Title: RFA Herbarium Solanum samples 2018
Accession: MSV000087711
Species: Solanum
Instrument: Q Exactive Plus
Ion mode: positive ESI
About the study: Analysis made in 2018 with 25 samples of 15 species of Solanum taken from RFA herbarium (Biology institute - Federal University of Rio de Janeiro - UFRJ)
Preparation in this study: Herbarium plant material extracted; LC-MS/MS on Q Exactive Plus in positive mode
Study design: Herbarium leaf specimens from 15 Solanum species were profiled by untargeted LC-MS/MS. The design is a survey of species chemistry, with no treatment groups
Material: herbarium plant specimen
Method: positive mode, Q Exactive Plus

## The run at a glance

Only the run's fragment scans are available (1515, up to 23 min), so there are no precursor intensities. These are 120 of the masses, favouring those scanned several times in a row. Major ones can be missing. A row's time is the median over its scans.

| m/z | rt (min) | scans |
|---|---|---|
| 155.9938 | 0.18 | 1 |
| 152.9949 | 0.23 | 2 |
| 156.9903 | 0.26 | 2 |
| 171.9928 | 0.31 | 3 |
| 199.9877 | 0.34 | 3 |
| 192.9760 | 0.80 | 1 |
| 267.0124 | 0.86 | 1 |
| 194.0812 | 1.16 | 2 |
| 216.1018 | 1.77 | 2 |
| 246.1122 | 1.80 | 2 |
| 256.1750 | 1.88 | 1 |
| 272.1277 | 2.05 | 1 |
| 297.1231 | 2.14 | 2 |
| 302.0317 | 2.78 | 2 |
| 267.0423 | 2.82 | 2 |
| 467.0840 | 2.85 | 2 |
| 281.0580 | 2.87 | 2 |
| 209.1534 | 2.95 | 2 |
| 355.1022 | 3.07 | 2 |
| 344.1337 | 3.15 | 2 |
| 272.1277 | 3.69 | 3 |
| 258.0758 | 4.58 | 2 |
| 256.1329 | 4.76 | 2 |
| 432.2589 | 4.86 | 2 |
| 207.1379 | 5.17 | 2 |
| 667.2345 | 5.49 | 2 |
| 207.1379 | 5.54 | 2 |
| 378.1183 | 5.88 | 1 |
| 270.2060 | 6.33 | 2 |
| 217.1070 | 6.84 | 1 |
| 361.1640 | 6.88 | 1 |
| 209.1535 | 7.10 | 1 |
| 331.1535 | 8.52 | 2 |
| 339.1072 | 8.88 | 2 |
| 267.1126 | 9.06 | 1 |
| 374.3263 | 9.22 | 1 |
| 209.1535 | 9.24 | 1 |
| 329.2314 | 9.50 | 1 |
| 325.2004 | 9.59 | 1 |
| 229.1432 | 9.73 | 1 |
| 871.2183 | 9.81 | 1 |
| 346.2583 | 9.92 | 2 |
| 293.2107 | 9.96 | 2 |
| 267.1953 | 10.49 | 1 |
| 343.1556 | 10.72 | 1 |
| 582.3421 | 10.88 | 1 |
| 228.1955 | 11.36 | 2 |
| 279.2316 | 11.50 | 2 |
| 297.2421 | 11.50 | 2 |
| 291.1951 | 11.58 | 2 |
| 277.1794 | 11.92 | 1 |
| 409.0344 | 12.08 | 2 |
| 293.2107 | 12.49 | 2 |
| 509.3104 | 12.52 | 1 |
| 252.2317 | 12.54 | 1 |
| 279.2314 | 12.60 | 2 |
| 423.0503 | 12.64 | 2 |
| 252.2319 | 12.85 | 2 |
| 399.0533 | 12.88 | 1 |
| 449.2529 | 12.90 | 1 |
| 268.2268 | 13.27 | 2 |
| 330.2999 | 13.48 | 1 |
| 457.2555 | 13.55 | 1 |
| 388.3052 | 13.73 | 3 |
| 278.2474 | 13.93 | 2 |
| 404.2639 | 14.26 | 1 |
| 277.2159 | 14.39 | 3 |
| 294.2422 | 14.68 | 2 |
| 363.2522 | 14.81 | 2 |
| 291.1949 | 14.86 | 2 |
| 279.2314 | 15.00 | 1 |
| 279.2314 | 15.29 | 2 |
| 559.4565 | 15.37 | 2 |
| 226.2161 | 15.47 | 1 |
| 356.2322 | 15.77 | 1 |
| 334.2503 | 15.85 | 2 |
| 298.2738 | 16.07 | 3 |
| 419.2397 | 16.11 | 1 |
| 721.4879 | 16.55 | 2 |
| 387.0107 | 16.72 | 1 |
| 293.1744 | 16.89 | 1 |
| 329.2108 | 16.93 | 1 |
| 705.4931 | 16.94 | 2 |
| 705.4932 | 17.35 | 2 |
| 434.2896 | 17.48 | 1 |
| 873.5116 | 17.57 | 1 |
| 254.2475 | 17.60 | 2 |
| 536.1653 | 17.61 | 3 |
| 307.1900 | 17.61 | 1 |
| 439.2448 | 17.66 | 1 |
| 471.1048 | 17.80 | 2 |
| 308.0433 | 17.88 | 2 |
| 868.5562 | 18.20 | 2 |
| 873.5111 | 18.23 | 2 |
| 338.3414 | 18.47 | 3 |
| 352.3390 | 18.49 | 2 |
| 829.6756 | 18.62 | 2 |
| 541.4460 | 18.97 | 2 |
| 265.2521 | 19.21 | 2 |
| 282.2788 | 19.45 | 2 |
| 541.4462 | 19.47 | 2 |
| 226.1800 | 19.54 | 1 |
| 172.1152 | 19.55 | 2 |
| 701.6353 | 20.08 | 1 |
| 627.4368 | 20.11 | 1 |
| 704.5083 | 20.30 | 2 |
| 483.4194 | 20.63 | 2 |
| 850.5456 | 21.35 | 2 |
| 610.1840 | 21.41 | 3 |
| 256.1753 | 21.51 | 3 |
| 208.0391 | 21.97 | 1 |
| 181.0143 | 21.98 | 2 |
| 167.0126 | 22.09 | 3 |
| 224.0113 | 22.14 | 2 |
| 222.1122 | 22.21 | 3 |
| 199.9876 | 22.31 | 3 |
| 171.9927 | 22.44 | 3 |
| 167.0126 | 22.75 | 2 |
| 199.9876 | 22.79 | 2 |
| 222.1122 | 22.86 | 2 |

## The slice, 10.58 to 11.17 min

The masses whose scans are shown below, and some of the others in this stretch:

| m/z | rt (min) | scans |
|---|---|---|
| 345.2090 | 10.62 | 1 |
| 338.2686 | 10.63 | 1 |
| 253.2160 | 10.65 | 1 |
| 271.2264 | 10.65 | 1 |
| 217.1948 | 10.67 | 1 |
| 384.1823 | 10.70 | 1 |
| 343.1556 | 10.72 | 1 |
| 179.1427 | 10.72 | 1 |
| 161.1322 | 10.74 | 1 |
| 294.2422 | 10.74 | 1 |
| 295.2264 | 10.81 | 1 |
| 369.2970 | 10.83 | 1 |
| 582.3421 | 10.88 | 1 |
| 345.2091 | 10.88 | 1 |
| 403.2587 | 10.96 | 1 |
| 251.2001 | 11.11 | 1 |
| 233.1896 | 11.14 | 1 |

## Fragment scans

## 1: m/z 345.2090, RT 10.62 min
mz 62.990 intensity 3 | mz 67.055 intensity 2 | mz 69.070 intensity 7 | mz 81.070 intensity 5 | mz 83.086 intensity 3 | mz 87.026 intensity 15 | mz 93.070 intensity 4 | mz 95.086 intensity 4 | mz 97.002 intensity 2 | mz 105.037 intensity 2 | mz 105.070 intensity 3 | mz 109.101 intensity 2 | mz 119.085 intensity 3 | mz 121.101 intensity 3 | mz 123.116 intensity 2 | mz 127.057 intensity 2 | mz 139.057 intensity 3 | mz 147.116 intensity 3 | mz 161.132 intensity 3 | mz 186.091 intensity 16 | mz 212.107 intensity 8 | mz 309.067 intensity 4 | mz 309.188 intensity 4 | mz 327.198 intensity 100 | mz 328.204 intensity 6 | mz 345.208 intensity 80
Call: Candidate ion formulas, none certain: C18H33O4S+, score 0.49. Mass differences fit H2O to 327.198. Small ions: 69.070 C5H9+.

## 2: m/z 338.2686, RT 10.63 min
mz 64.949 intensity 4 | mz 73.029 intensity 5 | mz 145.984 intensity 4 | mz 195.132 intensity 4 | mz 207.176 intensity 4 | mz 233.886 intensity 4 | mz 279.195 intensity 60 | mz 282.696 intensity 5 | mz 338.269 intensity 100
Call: The ion is C20H36NO3+.
Peak formulas, by exact mass:
  m/z 338.269 C20H36NO3+ (precursor)
  m/z 279.195 C17H27O3+
  m/z 73.029 C3H5O2+

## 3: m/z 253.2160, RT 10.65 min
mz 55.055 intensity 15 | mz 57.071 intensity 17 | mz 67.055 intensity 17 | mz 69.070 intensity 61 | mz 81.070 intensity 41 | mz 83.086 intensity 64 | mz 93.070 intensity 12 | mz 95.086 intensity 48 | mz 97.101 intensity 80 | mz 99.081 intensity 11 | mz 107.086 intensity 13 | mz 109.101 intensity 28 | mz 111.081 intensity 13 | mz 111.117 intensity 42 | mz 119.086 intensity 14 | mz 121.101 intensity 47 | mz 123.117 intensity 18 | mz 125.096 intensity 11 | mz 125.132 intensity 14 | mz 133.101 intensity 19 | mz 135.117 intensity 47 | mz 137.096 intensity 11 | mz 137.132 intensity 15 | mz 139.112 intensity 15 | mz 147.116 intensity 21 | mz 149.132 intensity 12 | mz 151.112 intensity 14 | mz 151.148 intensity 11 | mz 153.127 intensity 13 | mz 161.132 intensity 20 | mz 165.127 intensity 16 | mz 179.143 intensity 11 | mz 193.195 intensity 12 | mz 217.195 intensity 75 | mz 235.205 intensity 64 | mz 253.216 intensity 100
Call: The ion is C16H29O2+. Class: Fatty Acyls.
Peak formulas, by exact mass:
  m/z 253.216 C16H29O2+ (precursor)
  m/z 235.205 C16H27O+
  m/z 217.195 C16H25+
  m/z 193.195 C14H25+
  m/z 179.143 C12H19O+
  m/z 165.127 C11H17O+
  m/z 153.127 C10H17O+
  m/z 151.148 C11H19+
  m/z 151.112 C10H15O+
  m/z 149.132 C11H17+
  m/z 139.112 C9H15O+
  m/z 137.132 C10H17+
  m/z 137.096 C9H13O+
  m/z 135.117 C10H15+
  m/z 133.101 C10H13+
  m/z 125.132 C9H17+
  m/z 125.096 C8H13O+
  m/z 123.117 C9H15+
  m/z 121.101 C9H13+
  m/z 119.086 C9H11+
  m/z 111.117 C8H15+
  m/z 111.081 C7H11O+
  m/z 109.101 C8H13+
  m/z 107.086 C8H11+
  m/z 99.081 C6H11O+
  m/z 97.101 C7H13+
  m/z 95.086 C7H11+
  m/z 93.070 C7H9+
  m/z 83.086 C6H11+
  m/z 81.070 C6H9+
  m/z 69.070 C5H9+
  m/z 67.055 C5H7+
  m/z 57.071 C4H9+
  m/z 55.055 C4H7+

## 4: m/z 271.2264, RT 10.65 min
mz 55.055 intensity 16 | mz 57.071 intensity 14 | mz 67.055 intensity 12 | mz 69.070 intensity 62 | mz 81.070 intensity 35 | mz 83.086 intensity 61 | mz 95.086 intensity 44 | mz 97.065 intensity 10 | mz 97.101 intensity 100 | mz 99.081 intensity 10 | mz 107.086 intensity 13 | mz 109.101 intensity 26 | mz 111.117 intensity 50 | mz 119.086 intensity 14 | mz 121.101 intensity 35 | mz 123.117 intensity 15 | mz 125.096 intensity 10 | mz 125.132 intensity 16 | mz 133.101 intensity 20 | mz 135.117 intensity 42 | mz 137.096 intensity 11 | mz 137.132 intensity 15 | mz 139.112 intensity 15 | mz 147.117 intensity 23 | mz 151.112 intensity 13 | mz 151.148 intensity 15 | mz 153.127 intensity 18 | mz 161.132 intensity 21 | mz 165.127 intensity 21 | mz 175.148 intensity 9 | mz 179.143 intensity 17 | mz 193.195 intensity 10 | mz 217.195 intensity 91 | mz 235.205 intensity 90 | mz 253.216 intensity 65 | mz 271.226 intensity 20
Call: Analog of 16-hydroxypalmitic acid (O=C(O)CCCCCCCCCCCCCCCO); mass difference -2.0157, -H2. (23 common, 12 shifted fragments) Ion C16H31O3+, neutral C16H30O3. Probably two fewer hydrogens (one more ring or double bond); the site is not known. The formula is firmer than the structure.
Peak formulas, by exact mass:
  m/z 271.226 C16H31O3+ (precursor)
  m/z 253.216 C16H29O2+
  m/z 235.205 C16H27O+
  m/z 217.195 C16H25+
  m/z 193.195 C14H25+
  m/z 175.148 C13H19+
  m/z 153.127 C10H17O+
  m/z 147.117 C11H15+
  m/z 139.112 C9H15O+
  m/z 137.132 C10H17+
  m/z 137.096 C9H13O+
  m/z 135.117 C10H15+
  m/z 133.101 C10H13+
  m/z 125.132 C9H17+
  m/z 125.096 C8H13O+
  m/z 123.117 C9H15+
  m/z 121.101 C9H13+
  m/z 119.086 C9H11+
  m/z 111.117 C8H15+
  m/z 109.101 C8H13+
  m/z 107.086 C8H11+
  m/z 99.081 C6H11O+
  m/z 97.101 C7H13+
  m/z 97.065 C6H9O+
  m/z 95.086 C7H11+
  m/z 83.086 C6H11+
  m/z 81.070 C6H9+
  m/z 69.070 C5H9+
  m/z 67.055 C5H7+
  m/z 57.071 C4H9+
  m/z 55.055 C4H7+

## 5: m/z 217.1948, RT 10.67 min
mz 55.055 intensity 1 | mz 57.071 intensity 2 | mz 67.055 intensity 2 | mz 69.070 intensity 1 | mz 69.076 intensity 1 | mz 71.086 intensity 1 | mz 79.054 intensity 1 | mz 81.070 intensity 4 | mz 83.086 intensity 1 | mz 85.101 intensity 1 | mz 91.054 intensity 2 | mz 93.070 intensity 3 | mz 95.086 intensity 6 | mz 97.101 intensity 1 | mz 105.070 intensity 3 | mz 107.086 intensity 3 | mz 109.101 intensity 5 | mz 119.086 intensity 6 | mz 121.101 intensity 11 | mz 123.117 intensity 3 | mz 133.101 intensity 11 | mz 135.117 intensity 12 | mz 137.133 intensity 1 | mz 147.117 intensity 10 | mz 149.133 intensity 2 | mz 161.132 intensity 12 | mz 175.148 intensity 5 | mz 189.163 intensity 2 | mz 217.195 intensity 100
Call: The ion is C16H25+.
Peak formulas, by exact mass:
  m/z 217.195 C16H25+ (precursor)
  m/z 189.163 C14H21+
  m/z 175.148 C13H19+
  m/z 161.132 C12H17+
  m/z 149.133 C11H17+
  m/z 147.117 C11H15+
  m/z 137.133 C10H17+
  m/z 135.117 C10H15+
  m/z 133.101 C10H13+
  m/z 123.117 C9H15+
  m/z 121.101 C9H13+
  m/z 119.086 C9H11+
  m/z 109.101 C8H13+
  m/z 107.086 C8H11+
  m/z 105.070 C8H9+
  m/z 97.101 C7H13+
  m/z 95.086 C7H11+
  m/z 93.070 C7H9+
  m/z 91.054 C7H7+
  m/z 85.101 C6H13+
  m/z 83.086 C6H11+
  m/z 81.070 C6H9+
  m/z 79.054 C6H7+
  m/z 71.086 C5H11+
  m/z 69.070 C5H9+
  m/z 67.055 C5H7+
  m/z 57.071 C4H9+
  m/z 55.055 C4H7+

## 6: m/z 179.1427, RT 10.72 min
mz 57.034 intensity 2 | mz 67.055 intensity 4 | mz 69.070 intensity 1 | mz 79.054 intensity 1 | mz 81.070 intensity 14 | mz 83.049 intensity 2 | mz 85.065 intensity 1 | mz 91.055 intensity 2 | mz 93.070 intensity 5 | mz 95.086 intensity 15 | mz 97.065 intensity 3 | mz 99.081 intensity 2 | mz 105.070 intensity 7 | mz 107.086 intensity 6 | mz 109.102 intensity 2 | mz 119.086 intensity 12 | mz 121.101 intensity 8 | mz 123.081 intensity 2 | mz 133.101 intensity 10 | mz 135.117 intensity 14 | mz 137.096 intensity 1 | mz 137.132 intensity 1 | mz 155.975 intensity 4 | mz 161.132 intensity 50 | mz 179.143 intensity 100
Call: The ion is C12H19O+.
Peak formulas, by exact mass:
  m/z 179.143 C12H19O+ (precursor)
  m/z 161.132 C12H17+
  m/z 135.117 C10H15+
  m/z 133.101 C10H13+
  m/z 123.081 C8H11O+
  m/z 121.101 C9H13+
  m/z 119.086 C9H11+
  m/z 107.086 C8H11+
  m/z 105.070 C8H9+
  m/z 97.065 C6H9O+
  m/z 95.086 C7H11+
  m/z 93.070 C7H9+
  m/z 91.055 C7H7+
  m/z 81.070 C6H9+
  m/z 67.055 C5H7+
  m/z 57.034 C3H5O+

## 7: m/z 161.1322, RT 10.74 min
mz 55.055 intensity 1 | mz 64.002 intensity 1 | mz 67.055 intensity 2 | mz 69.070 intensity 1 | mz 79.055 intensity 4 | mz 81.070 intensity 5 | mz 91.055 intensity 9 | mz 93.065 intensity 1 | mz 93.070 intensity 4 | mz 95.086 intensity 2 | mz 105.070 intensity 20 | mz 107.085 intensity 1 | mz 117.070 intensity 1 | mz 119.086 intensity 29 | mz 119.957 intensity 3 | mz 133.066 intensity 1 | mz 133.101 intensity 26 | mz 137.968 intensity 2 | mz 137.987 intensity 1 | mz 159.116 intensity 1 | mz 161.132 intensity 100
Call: The ion is C12H17+.
Peak formulas, by exact mass:
  m/z 161.132 C12H17+ (precursor)
  m/z 133.101 C10H13+
  m/z 119.086 C9H11+
  m/z 105.070 C8H9+
  m/z 95.086 C7H11+
  m/z 93.070 C7H9+
  m/z 91.055 C7H7+
  m/z 81.070 C6H9+
  m/z 79.055 C6H7+
  m/z 69.070 C5H9+
  m/z 67.055 C5H7+

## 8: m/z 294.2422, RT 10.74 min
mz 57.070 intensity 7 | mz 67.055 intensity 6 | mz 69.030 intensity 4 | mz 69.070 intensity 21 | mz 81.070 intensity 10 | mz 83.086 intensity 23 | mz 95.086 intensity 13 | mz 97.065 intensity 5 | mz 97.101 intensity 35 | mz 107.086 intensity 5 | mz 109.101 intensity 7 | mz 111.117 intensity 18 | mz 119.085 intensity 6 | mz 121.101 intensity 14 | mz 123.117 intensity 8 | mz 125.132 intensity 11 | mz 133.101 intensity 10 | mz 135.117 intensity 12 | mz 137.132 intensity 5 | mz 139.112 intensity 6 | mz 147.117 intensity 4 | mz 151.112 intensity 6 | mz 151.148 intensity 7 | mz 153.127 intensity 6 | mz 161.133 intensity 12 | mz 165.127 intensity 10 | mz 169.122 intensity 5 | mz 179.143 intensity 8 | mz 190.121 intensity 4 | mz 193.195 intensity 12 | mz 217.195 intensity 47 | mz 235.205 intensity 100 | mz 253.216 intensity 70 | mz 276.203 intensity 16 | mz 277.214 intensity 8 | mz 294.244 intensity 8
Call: Candidate ion formulas, none certain: C18H32NO2+, score 0.87. Under C18H32NO2+: peaks explained: 253.216 C16H29O2+, 235.205 C16H27O+, 217.195 C16H25+, 193.195 C14H25+, 179.143 C12H19O+, 169.122 C10H17O2+, 165.127 C11H17O+, 161.133 C12H17+, 153.127 C10H17O+, 151.148 C11H19+, 151.112 C10H15O+, 147.117 C11H15+, 139.112 C9H15O+, 137.132 C10H17+, 135.117 C10H15+, 133.101 C10H13+, 125.132 C9H17+, 123.117 C9H15+, 121.101 C9H13+, 119.085 C9H11+, 111.117 C8H15+, 109.101 C8H13+, 107.086 C8H11+, 97.101 C7H13+, 97.065 C6H9O+, 95.086 C7H11+, 83.086 C6H11+, 81.070 C6H9+, 69.070 C5H9+, 67.055 C5H7+, 57.070 C4H9+.

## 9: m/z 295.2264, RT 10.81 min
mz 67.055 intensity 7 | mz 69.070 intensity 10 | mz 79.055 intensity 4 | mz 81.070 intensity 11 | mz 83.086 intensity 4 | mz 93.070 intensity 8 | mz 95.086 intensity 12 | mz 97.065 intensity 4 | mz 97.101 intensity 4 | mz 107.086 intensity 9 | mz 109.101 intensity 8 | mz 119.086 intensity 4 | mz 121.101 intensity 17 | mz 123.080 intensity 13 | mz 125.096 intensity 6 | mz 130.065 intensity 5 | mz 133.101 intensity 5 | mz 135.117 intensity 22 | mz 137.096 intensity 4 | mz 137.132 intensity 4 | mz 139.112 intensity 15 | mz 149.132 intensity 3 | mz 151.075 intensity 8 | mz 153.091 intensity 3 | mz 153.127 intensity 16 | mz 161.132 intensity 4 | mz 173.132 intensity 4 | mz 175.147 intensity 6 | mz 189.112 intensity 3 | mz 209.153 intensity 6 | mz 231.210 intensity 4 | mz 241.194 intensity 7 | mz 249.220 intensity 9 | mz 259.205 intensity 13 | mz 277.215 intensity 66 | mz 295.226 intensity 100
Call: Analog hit: FA 18:2;O3 | [M+H-2H2O]+ | delta +2.0157 | +H2. (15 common, 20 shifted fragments) That gives C18H31O3+. Reads as two more hydrogens (a reduced form). Treat the relationship as a lead only.
Peak formulas, by exact mass:
  m/z 295.226 C18H31O3+ (precursor)
  m/z 277.215 C18H29O2+
  m/z 259.205 C18H27O+
  m/z 249.220 C17H29O+
  m/z 241.194 C18H25+
  m/z 231.210 C17H27+
  m/z 175.147 C13H19+
  m/z 161.132 C12H17+
  m/z 153.127 C10H17O+
  m/z 149.132 C11H17+
  m/z 139.112 C9H15O+
  m/z 137.132 C10H17+
  m/z 137.096 C9H13O+
  m/z 135.117 C10H15+
  m/z 133.101 C10H13+
  m/z 125.096 C8H13O+
  m/z 123.080 C8H11O+
  m/z 121.101 C9H13+
  m/z 119.086 C9H11+
  m/z 109.101 C8H13+
  m/z 107.086 C8H11+
  m/z 97.101 C7H13+
  m/z 97.065 C6H9O+
  m/z 95.086 C7H11+
  m/z 93.070 C7H9+
  m/z 83.086 C6H11+
  m/z 81.070 C6H9+
  m/z 79.055 C6H7+
  m/z 69.070 C5H9+
  m/z 67.055 C5H7+

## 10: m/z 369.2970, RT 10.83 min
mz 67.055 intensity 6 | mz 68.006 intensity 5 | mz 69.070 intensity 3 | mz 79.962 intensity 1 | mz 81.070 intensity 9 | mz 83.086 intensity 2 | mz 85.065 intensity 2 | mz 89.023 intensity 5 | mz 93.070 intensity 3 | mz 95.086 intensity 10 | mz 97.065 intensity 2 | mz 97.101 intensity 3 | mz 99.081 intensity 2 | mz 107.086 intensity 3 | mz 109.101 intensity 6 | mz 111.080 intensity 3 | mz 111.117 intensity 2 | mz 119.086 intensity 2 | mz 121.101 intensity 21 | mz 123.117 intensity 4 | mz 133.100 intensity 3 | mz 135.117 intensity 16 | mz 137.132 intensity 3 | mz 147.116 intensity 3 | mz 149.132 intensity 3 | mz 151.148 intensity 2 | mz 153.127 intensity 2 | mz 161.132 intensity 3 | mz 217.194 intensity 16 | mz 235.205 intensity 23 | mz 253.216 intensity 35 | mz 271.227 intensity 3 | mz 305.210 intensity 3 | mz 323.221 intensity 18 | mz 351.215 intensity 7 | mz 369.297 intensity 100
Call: Small ions: 161.132 C12H17+, 153.127 C10H17O+, 151.148 C11H19+, 149.132 C11H17+, 147.116 C11H15+, 137.132 C10H17+, 135.117 C10H15+, 123.117 C9H15+, 121.101 C9H13+, 111.117 C8H15+, 111.080 C7H11O+, 109.101 C8H13+, 107.086 C8H11+, 99.081 C6H11O+, 97.101 C7H13+, 97.065 C6H9O+, 95.086 C7H11+, 93.070 C7H9+, 89.023 C3H5O3+, 83.086 C6H11+, 81.070 C6H9+, 69.070 C5H9+, 67.055 C5H7+.

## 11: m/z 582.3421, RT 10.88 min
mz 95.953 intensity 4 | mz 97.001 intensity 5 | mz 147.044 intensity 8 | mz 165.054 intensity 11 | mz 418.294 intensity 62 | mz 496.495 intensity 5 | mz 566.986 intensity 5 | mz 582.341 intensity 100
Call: Best ion formula, uncertain: C34H48NO7+.
Peak formulas, by exact mass:
  m/z 582.341 C34H48NO7+ (precursor)
  m/z 418.294 C25H40NO4+
  m/z 165.054 C9H9O3+
  m/z 147.044 C9H7O2+

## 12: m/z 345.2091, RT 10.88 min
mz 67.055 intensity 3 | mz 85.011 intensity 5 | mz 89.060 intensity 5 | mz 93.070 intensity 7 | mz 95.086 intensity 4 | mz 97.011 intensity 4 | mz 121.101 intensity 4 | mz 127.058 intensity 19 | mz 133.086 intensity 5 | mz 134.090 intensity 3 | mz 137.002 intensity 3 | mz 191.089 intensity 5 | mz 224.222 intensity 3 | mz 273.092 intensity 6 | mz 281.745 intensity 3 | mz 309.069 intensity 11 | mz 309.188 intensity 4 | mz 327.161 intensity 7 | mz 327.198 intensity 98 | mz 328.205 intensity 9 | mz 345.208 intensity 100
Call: Best formula C18H32O4S as [M+H]+; not identified further.
Peak formulas, by exact mass:
  m/z 345.208 C18H33O4S+ (precursor)
  m/z 327.198 C18H31O3S+
  m/z 309.188 C18H29O2S+
  m/z 127.058 C7H11S+
  m/z 93.070 C7H9+
  m/z 85.011 C4H5S+

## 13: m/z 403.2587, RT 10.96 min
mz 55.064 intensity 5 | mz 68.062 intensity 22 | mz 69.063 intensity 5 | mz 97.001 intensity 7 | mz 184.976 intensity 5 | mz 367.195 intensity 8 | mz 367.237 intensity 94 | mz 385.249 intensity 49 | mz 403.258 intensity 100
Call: Best ion formula, uncertain: C23H35N2O4+.
Peak formulas, by exact mass:
  m/z 403.258 C23H35N2O4+ (precursor)
  m/z 385.249 C23H33N2O3+
  m/z 367.237 C23H31N2O2+

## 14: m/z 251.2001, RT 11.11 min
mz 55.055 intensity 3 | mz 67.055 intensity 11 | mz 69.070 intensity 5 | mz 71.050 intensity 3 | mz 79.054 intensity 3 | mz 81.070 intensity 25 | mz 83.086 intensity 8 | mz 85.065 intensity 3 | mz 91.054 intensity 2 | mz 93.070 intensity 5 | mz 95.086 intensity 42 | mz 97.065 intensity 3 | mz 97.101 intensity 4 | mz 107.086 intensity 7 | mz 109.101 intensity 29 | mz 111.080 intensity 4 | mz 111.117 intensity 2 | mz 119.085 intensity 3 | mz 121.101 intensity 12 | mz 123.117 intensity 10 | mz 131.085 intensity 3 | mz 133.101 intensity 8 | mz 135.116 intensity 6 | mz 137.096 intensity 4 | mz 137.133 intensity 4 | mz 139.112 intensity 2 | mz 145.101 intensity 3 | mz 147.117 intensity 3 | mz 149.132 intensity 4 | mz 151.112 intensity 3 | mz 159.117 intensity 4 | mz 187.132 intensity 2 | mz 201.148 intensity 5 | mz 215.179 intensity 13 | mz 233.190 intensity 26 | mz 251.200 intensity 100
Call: The ion is C16H27O2+. Class: Fatty Acyls.
Peak formulas, by exact mass:
  m/z 251.200 C16H27O2+ (precursor)
  m/z 233.190 C16H25O+
  m/z 215.179 C16H23+
  m/z 151.112 C10H15O+
  m/z 149.132 C11H17+
  m/z 147.117 C11H15+
  m/z 139.112 C9H15O+
  m/z 137.133 C10H17+
  m/z 137.096 C9H13O+
  m/z 135.116 C10H15+
  m/z 133.101 C10H13+
  m/z 131.085 C10H11+
  m/z 123.117 C9H15+
  m/z 121.101 C9H13+
  m/z 119.085 C9H11+
  m/z 111.117 C8H15+
  m/z 111.080 C7H11O+
  m/z 109.101 C8H13+
  m/z 107.086 C8H11+
  m/z 97.101 C7H13+
  m/z 97.065 C6H9O+
  m/z 95.086 C7H11+
  m/z 93.070 C7H9+
  m/z 91.054 C7H7+
  m/z 85.065 C5H9O+
  m/z 83.086 C6H11+
  m/z 81.070 C6H9+
  m/z 79.054 C6H7+
  m/z 71.050 C4H7O+
  m/z 69.070 C5H9+
  m/z 67.055 C5H7+
  m/z 55.055 C4H7+

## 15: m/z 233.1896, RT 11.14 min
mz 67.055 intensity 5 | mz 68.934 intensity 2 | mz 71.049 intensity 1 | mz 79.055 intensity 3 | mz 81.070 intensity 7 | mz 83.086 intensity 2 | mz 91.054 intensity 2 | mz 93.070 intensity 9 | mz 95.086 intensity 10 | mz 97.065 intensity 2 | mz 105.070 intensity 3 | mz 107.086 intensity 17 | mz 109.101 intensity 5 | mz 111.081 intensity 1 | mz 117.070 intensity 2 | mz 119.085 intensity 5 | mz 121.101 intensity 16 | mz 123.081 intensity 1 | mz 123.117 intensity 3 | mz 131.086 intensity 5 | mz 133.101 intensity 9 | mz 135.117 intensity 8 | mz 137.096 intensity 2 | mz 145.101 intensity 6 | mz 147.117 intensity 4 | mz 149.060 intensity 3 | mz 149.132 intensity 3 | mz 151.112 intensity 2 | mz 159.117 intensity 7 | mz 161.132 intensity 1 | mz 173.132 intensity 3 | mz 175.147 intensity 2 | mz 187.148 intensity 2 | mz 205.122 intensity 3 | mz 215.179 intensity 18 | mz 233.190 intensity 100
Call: The ion is C16H25O+.
Peak formulas, by exact mass:
  m/z 233.190 C16H25O+ (precursor)
  m/z 215.179 C16H23+
  m/z 187.148 C14H19+
  m/z 175.147 C13H19+
  m/z 173.132 C13H17+
  m/z 161.132 C12H17+
  m/z 159.117 C12H15+
  m/z 151.112 C10H15O+
  m/z 149.132 C11H17+
  m/z 147.117 C11H15+
  m/z 145.101 C11H13+
  m/z 137.096 C9H13O+
  m/z 135.117 C10H15+
  m/z 133.101 C10H13+
  m/z 131.086 C10H11+
  m/z 123.117 C9H15+
  m/z 123.081 C8H11O+
  m/z 121.101 C9H13+
  m/z 119.085 C9H11+
  m/z 117.070 C9H9+
  m/z 111.081 C7H11O+
  m/z 109.101 C8H13+
  m/z 107.086 C8H11+
  m/z 105.070 C8H9+
  m/z 97.065 C6H9O+
  m/z 95.086 C7H11+
  m/z 93.070 C7H9+
  m/z 91.054 C7H7+
  m/z 83.086 C6H11+
  m/z 81.070 C6H9+
  m/z 79.055 C6H7+
  m/z 71.049 C4H7O+
  m/z 67.055 C5H7+

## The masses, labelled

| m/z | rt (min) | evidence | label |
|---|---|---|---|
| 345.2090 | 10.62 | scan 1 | unlabelled |
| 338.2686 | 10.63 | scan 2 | C20H36NO3+ |
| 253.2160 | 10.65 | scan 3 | C16H29O2+ |
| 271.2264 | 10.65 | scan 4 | C16H31O3+ |
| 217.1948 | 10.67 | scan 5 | C16H25+ |
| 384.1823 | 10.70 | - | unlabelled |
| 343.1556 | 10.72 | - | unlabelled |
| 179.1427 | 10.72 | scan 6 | C12H19O+ |
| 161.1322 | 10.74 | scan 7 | C12H17+ |
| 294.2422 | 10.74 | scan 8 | unlabelled |
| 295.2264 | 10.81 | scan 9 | C18H31O3+ |
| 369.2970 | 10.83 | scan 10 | unlabelled |
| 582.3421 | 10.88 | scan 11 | tentatively C34H48NO7+ |
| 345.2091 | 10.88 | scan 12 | probably C18H32O4S [M+H]+ |
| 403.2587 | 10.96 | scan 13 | tentatively C23H35N2O4+ |
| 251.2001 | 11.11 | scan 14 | C16H27O2+ |
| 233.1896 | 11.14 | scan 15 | C16H25O+ |